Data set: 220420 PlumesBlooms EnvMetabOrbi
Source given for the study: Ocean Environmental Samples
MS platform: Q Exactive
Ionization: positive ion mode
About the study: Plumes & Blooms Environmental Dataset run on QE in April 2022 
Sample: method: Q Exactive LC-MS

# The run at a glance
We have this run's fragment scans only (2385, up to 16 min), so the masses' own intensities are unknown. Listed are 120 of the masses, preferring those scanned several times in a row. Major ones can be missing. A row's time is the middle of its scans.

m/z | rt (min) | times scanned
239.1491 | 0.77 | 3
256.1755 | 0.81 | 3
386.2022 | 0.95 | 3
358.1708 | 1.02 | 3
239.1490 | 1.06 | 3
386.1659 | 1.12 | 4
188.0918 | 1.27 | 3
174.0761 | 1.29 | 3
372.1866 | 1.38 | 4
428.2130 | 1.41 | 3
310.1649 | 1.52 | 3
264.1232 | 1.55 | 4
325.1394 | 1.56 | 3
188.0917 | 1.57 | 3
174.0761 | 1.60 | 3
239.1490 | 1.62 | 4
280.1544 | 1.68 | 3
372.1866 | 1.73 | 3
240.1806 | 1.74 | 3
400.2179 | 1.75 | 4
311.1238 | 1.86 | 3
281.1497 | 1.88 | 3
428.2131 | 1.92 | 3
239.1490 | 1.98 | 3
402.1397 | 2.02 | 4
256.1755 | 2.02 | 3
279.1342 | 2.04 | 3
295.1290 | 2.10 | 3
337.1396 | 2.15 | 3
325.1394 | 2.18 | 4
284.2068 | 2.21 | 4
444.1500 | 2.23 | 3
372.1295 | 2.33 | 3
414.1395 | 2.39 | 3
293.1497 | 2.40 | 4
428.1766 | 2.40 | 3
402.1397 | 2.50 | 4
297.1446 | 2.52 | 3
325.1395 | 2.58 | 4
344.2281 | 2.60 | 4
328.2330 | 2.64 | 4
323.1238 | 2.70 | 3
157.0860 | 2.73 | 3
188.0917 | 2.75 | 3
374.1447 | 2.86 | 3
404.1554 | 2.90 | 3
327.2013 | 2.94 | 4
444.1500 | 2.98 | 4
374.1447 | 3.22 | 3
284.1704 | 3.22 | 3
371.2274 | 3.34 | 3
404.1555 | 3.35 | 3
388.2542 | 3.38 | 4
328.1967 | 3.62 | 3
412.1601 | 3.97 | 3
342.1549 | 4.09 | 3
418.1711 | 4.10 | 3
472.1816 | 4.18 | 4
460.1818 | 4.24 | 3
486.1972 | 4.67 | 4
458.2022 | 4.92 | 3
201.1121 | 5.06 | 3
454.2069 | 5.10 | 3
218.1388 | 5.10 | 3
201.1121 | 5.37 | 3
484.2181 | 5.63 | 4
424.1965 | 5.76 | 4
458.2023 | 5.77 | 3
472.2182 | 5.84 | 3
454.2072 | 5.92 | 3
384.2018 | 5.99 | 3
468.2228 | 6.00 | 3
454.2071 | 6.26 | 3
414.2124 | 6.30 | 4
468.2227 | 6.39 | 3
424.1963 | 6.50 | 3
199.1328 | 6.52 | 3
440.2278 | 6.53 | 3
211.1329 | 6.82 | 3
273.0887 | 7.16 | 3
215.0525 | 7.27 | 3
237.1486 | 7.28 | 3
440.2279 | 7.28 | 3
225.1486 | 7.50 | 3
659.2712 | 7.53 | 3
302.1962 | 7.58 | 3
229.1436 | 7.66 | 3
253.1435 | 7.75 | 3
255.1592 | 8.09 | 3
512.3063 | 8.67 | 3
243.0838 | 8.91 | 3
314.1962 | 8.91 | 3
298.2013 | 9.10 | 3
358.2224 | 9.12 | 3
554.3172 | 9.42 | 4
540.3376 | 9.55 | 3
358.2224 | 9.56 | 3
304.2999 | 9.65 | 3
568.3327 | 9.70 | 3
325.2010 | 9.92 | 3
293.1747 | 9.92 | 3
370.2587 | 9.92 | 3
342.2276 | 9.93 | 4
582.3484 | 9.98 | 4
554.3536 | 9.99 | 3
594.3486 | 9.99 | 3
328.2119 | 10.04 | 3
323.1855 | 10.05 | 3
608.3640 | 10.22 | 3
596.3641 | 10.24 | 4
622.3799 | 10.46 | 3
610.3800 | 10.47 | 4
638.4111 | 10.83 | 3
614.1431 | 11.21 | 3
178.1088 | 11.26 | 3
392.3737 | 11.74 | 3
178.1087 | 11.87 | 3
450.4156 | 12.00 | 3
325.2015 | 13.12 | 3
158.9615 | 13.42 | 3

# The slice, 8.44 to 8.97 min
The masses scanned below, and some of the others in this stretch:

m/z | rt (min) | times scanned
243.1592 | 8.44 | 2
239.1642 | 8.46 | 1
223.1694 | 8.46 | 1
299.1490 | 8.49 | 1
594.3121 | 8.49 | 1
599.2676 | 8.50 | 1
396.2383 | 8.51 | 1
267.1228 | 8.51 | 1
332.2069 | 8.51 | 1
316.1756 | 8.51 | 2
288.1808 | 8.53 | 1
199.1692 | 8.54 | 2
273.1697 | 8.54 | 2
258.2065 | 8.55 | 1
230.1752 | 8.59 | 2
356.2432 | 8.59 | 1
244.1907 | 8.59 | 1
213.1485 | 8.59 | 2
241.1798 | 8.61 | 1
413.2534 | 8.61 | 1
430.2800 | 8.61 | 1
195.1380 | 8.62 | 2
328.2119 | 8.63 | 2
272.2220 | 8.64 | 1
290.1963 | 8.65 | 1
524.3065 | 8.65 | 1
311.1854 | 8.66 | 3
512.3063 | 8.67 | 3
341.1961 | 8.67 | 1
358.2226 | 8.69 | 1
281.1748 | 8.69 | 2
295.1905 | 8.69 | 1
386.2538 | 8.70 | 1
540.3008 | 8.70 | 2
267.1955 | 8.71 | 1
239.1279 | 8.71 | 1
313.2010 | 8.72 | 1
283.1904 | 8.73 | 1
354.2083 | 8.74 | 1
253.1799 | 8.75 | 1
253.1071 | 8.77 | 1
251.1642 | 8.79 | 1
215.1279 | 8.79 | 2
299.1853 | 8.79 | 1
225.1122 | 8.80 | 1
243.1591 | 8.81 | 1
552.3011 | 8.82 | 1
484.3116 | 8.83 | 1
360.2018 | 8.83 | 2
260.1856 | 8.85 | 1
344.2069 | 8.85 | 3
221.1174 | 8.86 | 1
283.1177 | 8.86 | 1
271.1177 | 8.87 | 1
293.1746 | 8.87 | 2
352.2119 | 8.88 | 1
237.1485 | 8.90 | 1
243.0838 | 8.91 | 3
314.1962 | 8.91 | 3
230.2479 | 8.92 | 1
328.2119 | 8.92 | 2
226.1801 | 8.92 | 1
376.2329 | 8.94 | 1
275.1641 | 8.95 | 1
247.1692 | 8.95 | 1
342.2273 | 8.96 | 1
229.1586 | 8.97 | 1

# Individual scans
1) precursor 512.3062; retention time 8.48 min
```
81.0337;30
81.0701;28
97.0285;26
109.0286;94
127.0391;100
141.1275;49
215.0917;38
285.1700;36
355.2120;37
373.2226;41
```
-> Low-mass fragments fit 141.1275 C9H17O+, 127.0391 C6H7O3+, 109.0286 C6H5O2+, 97.0285 C5H5O2+, 81.0701 C6H9+, 81.0337 C5H5O+.

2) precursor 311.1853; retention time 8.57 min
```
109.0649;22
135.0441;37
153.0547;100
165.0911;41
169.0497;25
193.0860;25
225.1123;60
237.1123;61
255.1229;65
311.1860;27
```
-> Composition C17H27O5+; not identified further.
Assigned peaks: 311.1860 C17H27O5+ precursor; 255.1229 C13H19O5+ (loss of C4H8); 237.1123 C13H17O4+ (loss of C4H10O); 225.1123 C12H17O4+ (loss of C5H10O); 193.0860 C11H13O3+; 169.0497 C8H9O4+; 165.0911 C10H13O2+; 153.0547 C8H9O3+; 135.0441 C8H7O2+; 109.0649 C7H9O+

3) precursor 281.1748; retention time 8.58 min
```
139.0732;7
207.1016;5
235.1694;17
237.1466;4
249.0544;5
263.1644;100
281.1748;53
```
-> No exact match. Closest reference: Valerenic acid, CC(=CC1CCC(C)C2CCC(C)=C12)C(=O)O ([M+H]+ 235.1693), shifted by +46.0055 (+CH2O2). So [M+H]+ of C16H24O4. Treat the relationship as a lead only.
Assigned peaks: 281.1748 C16H25O4+ precursor; 263.1644 C16H23O3+ (loss of H2O); 235.1694 C15H23O2+ (loss of CH2O2); 207.1016 C12H15O3+ (loss of C4H10O)

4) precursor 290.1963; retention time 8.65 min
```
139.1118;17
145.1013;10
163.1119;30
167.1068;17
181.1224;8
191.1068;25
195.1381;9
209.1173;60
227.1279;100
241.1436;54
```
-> Composition C14H28NO5+; not identified further.
Assigned peaks: 241.1436 C13H21O4+; 227.1279 C12H19O4+; 209.1173 C12H17O3+; 195.1381 C12H19O2+; 191.1068 C12H15O2+; 181.1224 C11H17O2+; 163.1119 C11H15O+; 145.1013 C11H13+; 139.1118 C9H15O+

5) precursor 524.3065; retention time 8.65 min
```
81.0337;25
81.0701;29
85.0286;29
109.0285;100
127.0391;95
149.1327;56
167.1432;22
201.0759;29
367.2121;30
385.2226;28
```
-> Ion formula probably C24H46NO11+.
Assigned peaks: 201.0759 C9H13O5+; 167.1432 C11H19O+; 149.1327 C11H17+; 127.0391 C6H7O3+; 109.0285 C6H5O2+; 85.0286 C4H5O2+; 81.0701 C6H9+; 81.0337 C5H5O+

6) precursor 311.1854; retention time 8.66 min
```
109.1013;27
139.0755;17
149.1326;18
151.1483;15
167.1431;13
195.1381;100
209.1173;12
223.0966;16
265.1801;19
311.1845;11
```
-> Composition C17H27O5+; not identified further.
Assigned peaks: 311.1845 C17H27O5+ precursor; 265.1801 C16H25O3+ (loss of CH2O2); 223.0966 C12H15O4+ (loss of C5H12O); 209.1173 C12H17O3+; 195.1381 C12H19O2+; 167.1431 C11H19O+; 151.1483 C11H19+; 149.1326 C11H17+; 139.0755 C8H11O2+; 109.1013 C8H13+

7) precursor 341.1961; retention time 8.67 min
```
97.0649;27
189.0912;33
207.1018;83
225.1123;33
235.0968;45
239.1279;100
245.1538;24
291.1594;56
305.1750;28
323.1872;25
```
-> Likely formula C18H28O6 ([M+H]+, ion C18H29O6+).
Assigned peaks: 305.1750 C18H25O4+ (loss of 2 H2O); 291.1594 C17H23O4+; 245.1538 C16H21O2+; 239.1279 C13H19O4+; 225.1123 C12H17O4+; 207.1018 C12H15O3+; 97.0649 C6H9O+

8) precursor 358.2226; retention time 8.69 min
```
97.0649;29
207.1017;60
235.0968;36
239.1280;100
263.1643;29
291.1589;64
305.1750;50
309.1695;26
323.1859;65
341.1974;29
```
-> Elutes with scan 7, and the two masses fit one molecule, C18H28O6, as [M+H]+ there and [M+NH4]+ here. That would make the ion C18H32NO6+.
Assigned peaks: 323.1859 C18H27O5+ (loss of H2O + NH3); 309.1695 C17H25O5+; 305.1750 C18H25O4+ (loss of 2 H2O + NH3); 291.1589 C17H23O4+; 263.1643 C16H23O3+; 239.1280 C13H19O4+; 97.0649 C6H9O+

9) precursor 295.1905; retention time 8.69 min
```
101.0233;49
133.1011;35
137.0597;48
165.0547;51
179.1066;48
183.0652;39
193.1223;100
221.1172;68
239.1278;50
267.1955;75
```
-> Composition C17H27O4+; not identified further.
Assigned peaks: 267.1955 C16H27O3+ (loss of CO); 239.1278 C13H19O4+ (loss of C4H8); 221.1172 C13H17O3+ (loss of C4H10O); 193.1223 C12H17O2+; 183.0652 C9H11O4+; 179.1066 C11H15O2+; 165.0547 C9H9O3+; 137.0597 C8H9O2+; 133.1011 C10H13+; 101.0233 C4H5O3+

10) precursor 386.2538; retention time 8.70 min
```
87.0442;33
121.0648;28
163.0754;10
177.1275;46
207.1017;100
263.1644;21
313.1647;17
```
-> Likely Cc1cc(CCC(=O)OCCOCCOCCO)cc(C(C)(C)C)c1O (C20H32O6, [M+NH4]+).
Candidates for C20H32O6 [M+NH4]+, with the chance of each: Cc1cc(CCC(=O)OCCOCCOCCO)cc(C(C)(C)C)c1O 0.79; none of these 0.21
Assigned peaks: 313.1647 C16H25O6+ (*c1cc(CCC(=O)OCCOCCOCCO)cc(C)c1O); 207.1017 C12H15O3+; 177.1275 C12H17O+ (*Cc1cc(C)c(O)c(C(C)(C)C)c1); 163.0754 C10H11O2+; 121.0648 C8H9O+; 87.0442 C4H7O2+

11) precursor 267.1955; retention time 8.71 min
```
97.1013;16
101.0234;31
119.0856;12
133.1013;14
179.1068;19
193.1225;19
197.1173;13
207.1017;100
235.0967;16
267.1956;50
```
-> Composition C16H27O3+; not identified further.
Assigned peaks: 267.1956 C16H27O3+ precursor; 197.1173 C11H17O3+ (loss of C5H10); 193.1225 C12H17O2+ (loss of C4H10O); 179.1068 C11H15O2+ (loss of C5H12O); 133.1013 C10H13+; 119.0856 C9H11+; 101.0234 C4H5O3+; 97.1013 C7H13+

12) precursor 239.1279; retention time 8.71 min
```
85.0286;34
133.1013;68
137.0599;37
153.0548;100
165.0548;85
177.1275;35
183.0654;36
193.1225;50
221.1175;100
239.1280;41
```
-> Composition C13H19O4+; not identified further.
Assigned peaks: 239.1280 C13H19O4+ precursor; 221.1175 C13H17O3+ (loss of H2O); 193.1225 C12H17O2+ (loss of CH2O2); 183.0654 C9H11O4+ (loss of C4H8); 177.1275 C12H17O+ (loss of CH2O3); 165.0548 C9H9O3+ (loss of C4H10O); 153.0548 C8H9O3+ (loss of C5H10O); 137.0599 C8H9O2+; 133.1013 C10H13+; 85.0286 C4H5O2+

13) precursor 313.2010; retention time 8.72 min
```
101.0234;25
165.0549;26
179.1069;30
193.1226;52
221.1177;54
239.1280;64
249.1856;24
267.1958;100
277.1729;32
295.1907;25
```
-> Composition C17H29O5+; not identified further.
Assigned peaks: 295.1907 C17H27O4+ (loss of H2O); 267.1958 C16H27O3+ (loss of CH2O2); 249.1856 C16H25O2+ (loss of CH2O2 + H2O); 239.1280 C13H19O4+ (loss of C4H10O); 193.1226 C12H17O2+; 179.1069 C11H15O2+; 165.0549 C9H9O3+; 101.0234 C4H5O3+

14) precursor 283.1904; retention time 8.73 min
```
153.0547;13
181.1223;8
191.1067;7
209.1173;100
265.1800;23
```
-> Likely formula C16H26O4 ([M+H]+, ion C16H27O4+).
Assigned peaks: 265.1800 C16H25O3+ (loss of H2O); 209.1173 C12H17O3+ (loss of C4H10O); 181.1223 C11H17O2+; 153.0547 C8H9O3+

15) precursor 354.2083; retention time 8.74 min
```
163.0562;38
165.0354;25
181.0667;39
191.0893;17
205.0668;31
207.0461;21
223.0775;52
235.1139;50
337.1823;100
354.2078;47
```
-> Neutral losses: NH3 to 337.1823.

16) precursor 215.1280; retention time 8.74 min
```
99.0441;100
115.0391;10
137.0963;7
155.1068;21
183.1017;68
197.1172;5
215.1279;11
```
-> Likely formula C11H18O4 ([M+H]+, ion C11H19O4+). Likely class: Keto acids and derivatives.
Candidates for C11H18O4 [M+H]+, with the chance of each: methyl 4,6-dioxodecanoate, CCCCC(=O)CC(=O)CCC(=O)OC 0.18; methyl 6,9-dioxodecanoate, COC(=O)CCCCC(=O)CCC(C)=O 0.03; none of these 0.79
Assigned peaks: 215.1279 C11H19O4+ precursor; 197.1172 C11H17O3+ (loss of H2O); 183.1017 C10H15O3+ (loss of CH4O); 155.1068 C9H15O2+ (loss of C2H4O2); 137.0963 C9H13O+ (loss of C2H6O3); 115.0391 C5H7O3+; 99.0441 C5H7O2+

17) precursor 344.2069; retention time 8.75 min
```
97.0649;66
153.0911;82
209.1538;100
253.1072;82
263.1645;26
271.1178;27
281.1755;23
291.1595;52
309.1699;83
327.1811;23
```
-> Likely formula C17H26O6 ([M+NH4]+, ion C17H30NO6+).
Assigned peaks: 327.1811 C17H27O6+ (loss of NH3); 309.1699 C17H25O5+ (loss of H2O + NH3); 291.1595 C17H23O4+ (loss of 2 H2O + NH3); 281.1755 C16H25O4+ (loss of CH5NO2); 271.1178 C13H19O6+ (loss of C4H11N); 263.1645 C16H23O3+; 209.1538 C13H21O2+; 153.0911 C9H13O2+; 97.0649 C6H9O+

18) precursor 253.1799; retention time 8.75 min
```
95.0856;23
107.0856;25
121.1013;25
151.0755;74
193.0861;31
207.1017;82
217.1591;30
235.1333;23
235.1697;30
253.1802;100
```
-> Likely formula C15H24O3 ([M+H]+, ion C15H25O3+).
Assigned peaks: 253.1802 C15H25O3+ precursor; 235.1697 C15H23O2+ (loss of H2O); 217.1591 C15H21O+ (loss of 2 H2O); 151.0755 C9H11O2+; 121.1013 C9H13+; 107.0856 C8H11+; 95.0856 C7H11+

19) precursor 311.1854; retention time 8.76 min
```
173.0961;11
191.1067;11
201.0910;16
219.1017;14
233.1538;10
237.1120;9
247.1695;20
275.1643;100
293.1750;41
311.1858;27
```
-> Composition C17H27O5+; not identified further.
Assigned peaks: 311.1858 C17H27O5+ precursor; 293.1750 C17H25O4+ (loss of H2O); 275.1643 C17H23O3+ (loss of 2 H2O); 247.1695 C16H23O2+ (loss of CH2O2 + H2O); 237.1120 C13H17O4+ (loss of C4H10O); 233.1538 C15H21O2+ (loss of C2H6O3); 191.1067 C12H15O2+

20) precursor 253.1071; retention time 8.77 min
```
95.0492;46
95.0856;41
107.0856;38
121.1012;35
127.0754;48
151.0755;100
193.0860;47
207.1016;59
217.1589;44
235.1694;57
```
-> Likely formula C13H16O5 ([M+H]+, ion C13H17O5+).
Assigned peaks: 207.1016 C12H15O3+ (loss of CH2O2); 193.0860 C11H13O3+ (loss of C2H4O2); 151.0755 C9H11O2+; 127.0754 C7H11O2+; 121.1012 C9H13+; 107.0856 C8H11+; 95.0856 C7H11+; 95.0492 C6H7O+

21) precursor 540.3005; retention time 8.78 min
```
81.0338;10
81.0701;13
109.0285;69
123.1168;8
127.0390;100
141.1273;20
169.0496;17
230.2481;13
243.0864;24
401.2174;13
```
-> Likely formula C24H42O12 ([M+NH4]+, ion C24H46NO12+). Likely class: Saccharolipids.
Assigned peaks: 243.0864 C11H15O6+; 230.2481 C14H32NO+; 169.0496 C8H9O4+; 141.1273 C9H17O+; 127.0390 C6H7O3+; 123.1168 C9H15+; 109.0285 C6H5O2+; 81.0701 C6H9+; 81.0338 C5H5O+

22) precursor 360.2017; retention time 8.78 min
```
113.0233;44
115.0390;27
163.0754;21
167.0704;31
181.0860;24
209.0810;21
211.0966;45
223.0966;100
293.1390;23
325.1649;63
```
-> Likely formula C17H26O7 ([M+NH4]+, ion C17H30NO7+).
Assigned peaks: 325.1649 C17H25O6+ (loss of H2O + NH3); 293.1390 C16H21O5+; 211.0966 C11H15O4+; 181.0860 C10H13O3+; 167.0704 C9H11O3+; 163.0754 C10H11O2+; 115.0390 C5H7O3+; 113.0233 C5H5O3+

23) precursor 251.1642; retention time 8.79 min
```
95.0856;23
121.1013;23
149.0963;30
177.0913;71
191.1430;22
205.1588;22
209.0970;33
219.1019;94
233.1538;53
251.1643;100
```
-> Likely formula C15H22O3 ([M+H]+, ion C15H23O3+).
Assigned peaks: 251.1643 C15H23O3+ precursor; 233.1538 C15H21O2+ (loss of H2O); 205.1588 C14H21O+ (loss of CH2O2); 191.1430 C13H19O+ (loss of C2H4O2); 177.0913 C11H13O2+ (loss of C4H10O); 149.0963 C10H13O+; 121.1013 C9H13+; 95.0856 C7H11+

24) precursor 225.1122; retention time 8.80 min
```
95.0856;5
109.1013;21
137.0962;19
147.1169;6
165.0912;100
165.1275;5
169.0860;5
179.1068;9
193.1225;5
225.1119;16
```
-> Composition C12H17O4+; not identified further.
Assigned peaks: 225.1119 C12H17O4+ precursor; 179.1068 C11H15O2+ (loss of CH2O2); 169.0860 C9H13O3+ (loss of C3H4O); 165.0912 C10H13O2+ (loss of C2H4O2); 147.1169 C11H15+ (loss of CH2O4); 137.0962 C9H13O+ (loss of C3H4O3); 109.1013 C8H13+; 95.0856 C7H11+

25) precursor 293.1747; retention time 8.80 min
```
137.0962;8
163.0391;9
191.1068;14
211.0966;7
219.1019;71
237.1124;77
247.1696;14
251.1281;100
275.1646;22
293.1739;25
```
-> Composition C17H25O4+; not identified further.
Assigned peaks: 293.1739 C17H25O4+ precursor; 275.1646 C17H23O3+ (loss of H2O); 251.1281 C14H19O4+ (loss of C3H6); 247.1696 C16H23O2+ (loss of CH2O2); 237.1124 C13H17O4+ (loss of C4H8); 219.1019 C13H15O3+ (loss of C4H10O); 211.0966 C11H15O4+ (loss of C6H10); 191.1068 C12H15O2+; 163.0391 C9H7O3+; 137.0962 C9H13O+

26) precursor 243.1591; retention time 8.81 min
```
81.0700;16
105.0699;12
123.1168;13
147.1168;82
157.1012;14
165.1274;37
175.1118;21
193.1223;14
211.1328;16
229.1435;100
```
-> A weak lead: FA 12:2;O2 methyl ester, C13H22O4, [M+H]+.
Assigned peaks: 229.1435 C12H21O4+ (loss of CH2); 211.1328 C12H19O3+ (loss of CH4O); 193.1223 C12H17O2+; 175.1118 C12H15O+; 165.1274 C11H17O+ (loss of C2H6O3); 157.1012 C12H13+; 147.1168 C11H15+; 123.1168 C9H15+; 105.0699 C8H9+; 81.0700 C6H9+

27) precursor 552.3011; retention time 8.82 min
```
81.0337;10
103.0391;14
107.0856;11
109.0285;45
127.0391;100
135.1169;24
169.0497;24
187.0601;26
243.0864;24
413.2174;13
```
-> Ion formula probably C25H46NO12+.
Assigned peaks: 243.0864 C11H15O6+; 187.0601 C8H11O5+; 169.0497 C8H9O4+; 135.1169 C10H15+; 127.0391 C6H7O3+; 109.0285 C6H5O2+; 107.0856 C8H11+; 103.0391 C4H7O3+; 81.0337 C5H5O+

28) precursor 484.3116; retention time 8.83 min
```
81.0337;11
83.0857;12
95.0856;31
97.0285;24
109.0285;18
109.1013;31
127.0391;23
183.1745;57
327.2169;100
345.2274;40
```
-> Likely formula C22H42O10 ([M+NH4]+, ion C22H46NO10+). Likely class: Saccharolipids.
Assigned peaks: 183.1745 C12H23O+; 127.0391 C6H7O3+; 109.1013 C8H13+; 109.0285 C6H5O2+; 97.0285 C5H5O2+; 95.0856 C7H11+; 83.0857 C6H11+; 81.0337 C5H5O+

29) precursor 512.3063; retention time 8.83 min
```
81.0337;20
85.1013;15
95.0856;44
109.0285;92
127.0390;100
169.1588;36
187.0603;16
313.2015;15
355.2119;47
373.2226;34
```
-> Low-mass fragments fit 169.1588 C11H21O+, 127.0390 C6H7O3+, 109.0285 C6H5O2+, 95.0856 C7H11+, 85.1013 C6H13+, 81.0337 C5H5O+.

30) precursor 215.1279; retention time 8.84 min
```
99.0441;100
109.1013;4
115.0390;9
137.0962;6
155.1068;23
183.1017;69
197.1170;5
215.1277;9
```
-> Composition C11H19O4+; not identified further. Likely class: Keto acids and derivatives.
Assigned peaks: 215.1277 C11H19O4+ precursor; 197.1170 C11H17O3+ (loss of H2O); 183.1017 C10H15O3+ (loss of CH4O); 155.1068 C9H15O2+ (loss of C2H4O2); 137.0962 C9H13O+ (loss of C2H6O3); 115.0390 C5H7O3+; 109.1013 C8H13+; 99.0441 C5H7O2+

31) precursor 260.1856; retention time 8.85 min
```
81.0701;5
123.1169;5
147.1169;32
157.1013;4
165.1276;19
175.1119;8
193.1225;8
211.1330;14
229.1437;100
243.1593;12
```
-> Comes out with scan 26, and together they fit one molecule, C13H22O4, as [M+H]+ there and [M+NH4]+ here. The ion is then C13H26NO4+.
Assigned peaks: 243.1593 C13H23O4+ (loss of NH3); 229.1437 C12H21O4+ (loss of CH5N); 211.1330 C12H19O3+; 193.1225 C12H17O2+; 175.1119 C12H15O+; 165.1276 C11H17O+; 157.1013 C12H13+; 147.1169 C11H15+; 123.1169 C9H15+; 81.0701 C6H9+

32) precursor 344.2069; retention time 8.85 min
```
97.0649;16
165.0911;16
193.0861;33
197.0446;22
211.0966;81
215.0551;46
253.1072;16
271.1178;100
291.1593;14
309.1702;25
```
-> Likely formula C17H26O6 ([M+NH4]+, ion C17H30NO6+).
Assigned peaks: 309.1702 C17H25O5+ (loss of H2O + NH3); 291.1593 C17H23O4+ (loss of 2 H2O + NH3); 271.1178 C13H19O6+ (loss of C4H11N); 215.0551 C9H11O6+; 211.0966 C11H15O4+; 165.0911 C10H13O2+; 97.0649 C6H9O+

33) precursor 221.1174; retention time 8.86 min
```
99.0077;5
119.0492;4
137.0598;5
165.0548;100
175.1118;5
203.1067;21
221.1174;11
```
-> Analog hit: 1-[3-hydroxy-2-(2-hydroxypropan-2-yl)-2,3-dihydro-1-benzofuran-5-yl]ethanone | CC(=O)c1ccc2c(c1)C(O)C(C(C)(C)O)O2 | [M+H]+ | delta -15.9949 | -O. So [M+H]+ of C13H16O3. The formula is firmer than the structure.
Assigned peaks: 221.1174 C13H17O3+ precursor; 203.1067 C13H15O2+ (loss of H2O); 175.1118 C12H15O+ (loss of CH2O2); 165.0548 C9H9O3+ (loss of C4H8); 137.0598 C8H9O2+ (loss of C5H8O); 119.0492 C8H7O+

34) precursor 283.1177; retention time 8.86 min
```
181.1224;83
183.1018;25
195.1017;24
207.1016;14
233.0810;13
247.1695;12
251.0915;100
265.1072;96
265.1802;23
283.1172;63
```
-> Likely formula C14H18O6 ([M+H]+, ion C14H19O6+).
Assigned peaks: 283.1172 C14H19O6+ precursor; 265.1072 C14H17O5+ (loss of H2O); 251.0915 C13H15O5+ (loss of CH4O); 233.0810 C13H13O4+; 207.1016 C12H15O3+ (loss of C2H4O3); 195.1017 C11H15O3+ (loss of C3H4O3); 183.1018 C10H15O3+; 181.1224 C11H17O2+

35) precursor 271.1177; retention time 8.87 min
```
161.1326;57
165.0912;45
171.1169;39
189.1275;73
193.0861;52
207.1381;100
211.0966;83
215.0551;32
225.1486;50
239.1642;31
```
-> Ion formula probably C13H19O6+.
Assigned peaks: 215.0551 C9H11O6+ (loss of C4H8); 211.0966 C11H15O4+ (loss of C2H4O2); 193.0861 C11H13O3+ (loss of C2H6O3); 165.0912 C10H13O2+

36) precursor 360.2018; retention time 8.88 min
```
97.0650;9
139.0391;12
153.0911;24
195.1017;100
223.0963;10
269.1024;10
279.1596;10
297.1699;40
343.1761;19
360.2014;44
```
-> Ion formula probably C17H30NO7+.
Assigned peaks: 360.2014 C17H30NO7+ precursor; 343.1761 C17H27O7+ (loss of NH3); 297.1699 C16H25O5+ (loss of CH5NO2); 279.1596 C16H23O4+; 195.1017 C11H15O3+; 153.0911 C9H13O2+; 139.0391 C7H7O3+; 97.0650 C6H9O+

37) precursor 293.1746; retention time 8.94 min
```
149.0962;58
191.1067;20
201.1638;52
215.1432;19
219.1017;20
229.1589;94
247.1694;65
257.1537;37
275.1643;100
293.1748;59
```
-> Composition C17H25O4+; not identified further.
Assigned peaks: 293.1748 C17H25O4+ precursor; 275.1643 C17H23O3+ (loss of H2O); 257.1537 C17H21O2+ (loss of 2 H2O); 247.1694 C16H23O2+ (loss of CH2O2); 229.1589 C16H21O+ (loss of CH2O2 + H2O); 219.1017 C13H15O3+ (loss of C4H10O); 215.1432 C15H19O+ (loss of C2H6O3); 201.1638 C15H21+ (loss of C2H4O4); 191.1067 C12H15O2+; 149.0962 C10H13O+

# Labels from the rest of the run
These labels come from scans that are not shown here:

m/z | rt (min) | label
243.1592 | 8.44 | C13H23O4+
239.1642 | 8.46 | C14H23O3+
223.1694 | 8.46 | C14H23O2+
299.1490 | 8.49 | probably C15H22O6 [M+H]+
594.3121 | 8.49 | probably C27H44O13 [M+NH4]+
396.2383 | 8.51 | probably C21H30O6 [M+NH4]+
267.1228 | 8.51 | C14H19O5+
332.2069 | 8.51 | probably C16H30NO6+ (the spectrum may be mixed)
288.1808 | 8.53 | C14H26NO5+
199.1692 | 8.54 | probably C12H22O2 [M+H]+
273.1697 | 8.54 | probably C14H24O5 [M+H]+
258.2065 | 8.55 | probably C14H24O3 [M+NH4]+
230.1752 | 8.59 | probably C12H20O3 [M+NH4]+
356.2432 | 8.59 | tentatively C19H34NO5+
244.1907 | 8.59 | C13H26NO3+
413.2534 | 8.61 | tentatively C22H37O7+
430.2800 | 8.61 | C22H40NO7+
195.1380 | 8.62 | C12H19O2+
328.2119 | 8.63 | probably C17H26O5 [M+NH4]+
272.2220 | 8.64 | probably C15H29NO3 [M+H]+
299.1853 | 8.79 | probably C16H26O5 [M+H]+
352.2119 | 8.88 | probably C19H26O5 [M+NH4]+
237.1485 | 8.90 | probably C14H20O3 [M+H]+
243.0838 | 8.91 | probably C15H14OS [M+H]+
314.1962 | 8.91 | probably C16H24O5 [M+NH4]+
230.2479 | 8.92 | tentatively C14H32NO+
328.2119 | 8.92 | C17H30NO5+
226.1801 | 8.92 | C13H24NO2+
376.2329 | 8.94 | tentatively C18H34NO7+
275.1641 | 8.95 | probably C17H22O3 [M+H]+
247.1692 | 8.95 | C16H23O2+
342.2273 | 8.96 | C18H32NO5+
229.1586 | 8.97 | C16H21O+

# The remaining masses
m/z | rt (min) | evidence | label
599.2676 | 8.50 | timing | probably [M+Na]+ of the molecule that gives 594.3121 (C27H44O13)
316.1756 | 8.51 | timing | probably [M+NH4]+ of the molecule that gives 299.1490 (C15H22O6)
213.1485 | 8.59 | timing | probably [M+H]+ of the molecule that gives 230.1752 (C12H20O3)
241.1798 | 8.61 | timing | probably [M+H]+ of the molecule that gives 258.2065 (C14H24O3)
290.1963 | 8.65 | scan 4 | C14H28NO5+
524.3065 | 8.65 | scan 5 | tentatively C24H46NO11+
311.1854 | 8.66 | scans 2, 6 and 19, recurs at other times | C17H27O5+ (perhaps background, or a peak's tail)
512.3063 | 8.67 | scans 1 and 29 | not assigned
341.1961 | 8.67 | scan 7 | probably C18H28O6 [M+H]+
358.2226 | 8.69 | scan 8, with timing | probably [M+NH4]+ of the molecule that gives 341.1961 (C18H28O6)
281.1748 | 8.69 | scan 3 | probably C16H24O4 [M+H]+
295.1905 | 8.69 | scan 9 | C17H27O4+
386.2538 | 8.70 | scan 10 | likely Cc1cc(CCC(=O)OCCOCCOCCO)cc(C(C)(C)C)c1O, C20H32O6 [M+NH4]+, usually a lab contaminant
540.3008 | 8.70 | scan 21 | probably C24H42O12 [M+NH4]+
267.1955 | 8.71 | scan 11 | C16H27O3+
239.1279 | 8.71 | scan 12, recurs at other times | C13H19O4+ (perhaps background, or a peak's tail)
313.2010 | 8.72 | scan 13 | C17H29O5+
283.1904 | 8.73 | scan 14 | probably C16H26O4 [M+H]+
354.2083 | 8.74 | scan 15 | not assigned
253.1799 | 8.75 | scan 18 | probably C15H24O3 [M+H]+
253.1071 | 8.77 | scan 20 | probably C13H16O5 [M+H]+
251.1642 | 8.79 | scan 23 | probably C15H22O3 [M+H]+
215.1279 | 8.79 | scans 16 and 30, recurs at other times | probably C11H18O4 [M+H]+ (perhaps background, or a peak's tail)
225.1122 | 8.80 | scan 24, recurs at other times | C12H17O4+ (perhaps background, or a peak's tail)
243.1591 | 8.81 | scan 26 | tentatively FA 12:2;O2 methyl ester, C13H22O4 [M+H]+
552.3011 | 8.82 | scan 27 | tentatively C25H46NO12+
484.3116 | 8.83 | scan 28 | probably C22H42O10 [M+NH4]+
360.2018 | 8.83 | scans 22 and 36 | probably C17H26O7 [M+NH4]+
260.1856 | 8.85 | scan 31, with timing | probably [M+NH4]+ of the molecule that gives 243.1591 (tentatively FA 12:2;O2 methyl ester)
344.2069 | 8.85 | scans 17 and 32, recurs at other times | probably C17H26O6 [M+NH4]+ (perhaps background, or a peak's tail)
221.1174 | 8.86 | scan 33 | probably C13H16O3 [M+H]+
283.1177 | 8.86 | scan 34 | probably C14H18O6 [M+H]+
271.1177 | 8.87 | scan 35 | tentatively C13H19O6+
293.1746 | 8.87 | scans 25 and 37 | C17H25O4+

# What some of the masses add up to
- At 8.49 min, 2 masses probably come from one molecule, C15H22O6: 299.1490 [M+H]+ and 316.1756 [M+NH4]+.
- At 8.49 min, 2 masses probably come from one molecule, C27H44O13: 594.3121 [M+NH4]+ and 599.2676 [M+Na]+.
- At 8.55 min, 2 masses probably come from one molecule, C14H24O3: 258.2065 [M+NH4]+ and 241.1798 [M+H]+.
- At 8.59 min, 2 masses probably come from one molecule, C12H20O3: 230.1752 [M+NH4]+ and 213.1485 [M+H]+.
- At 8.67 min, 2 masses probably come from one molecule, C18H28O6: 341.1961 [M+H]+ and 358.2226 [M+NH4]+.
- At 8.81 min, 2 masses probably come from one molecule, tentatively FA 12:2;O2 methyl ester (C13H22O4): 243.1591 [M+H]+ and 260.1856 [M+NH4]+.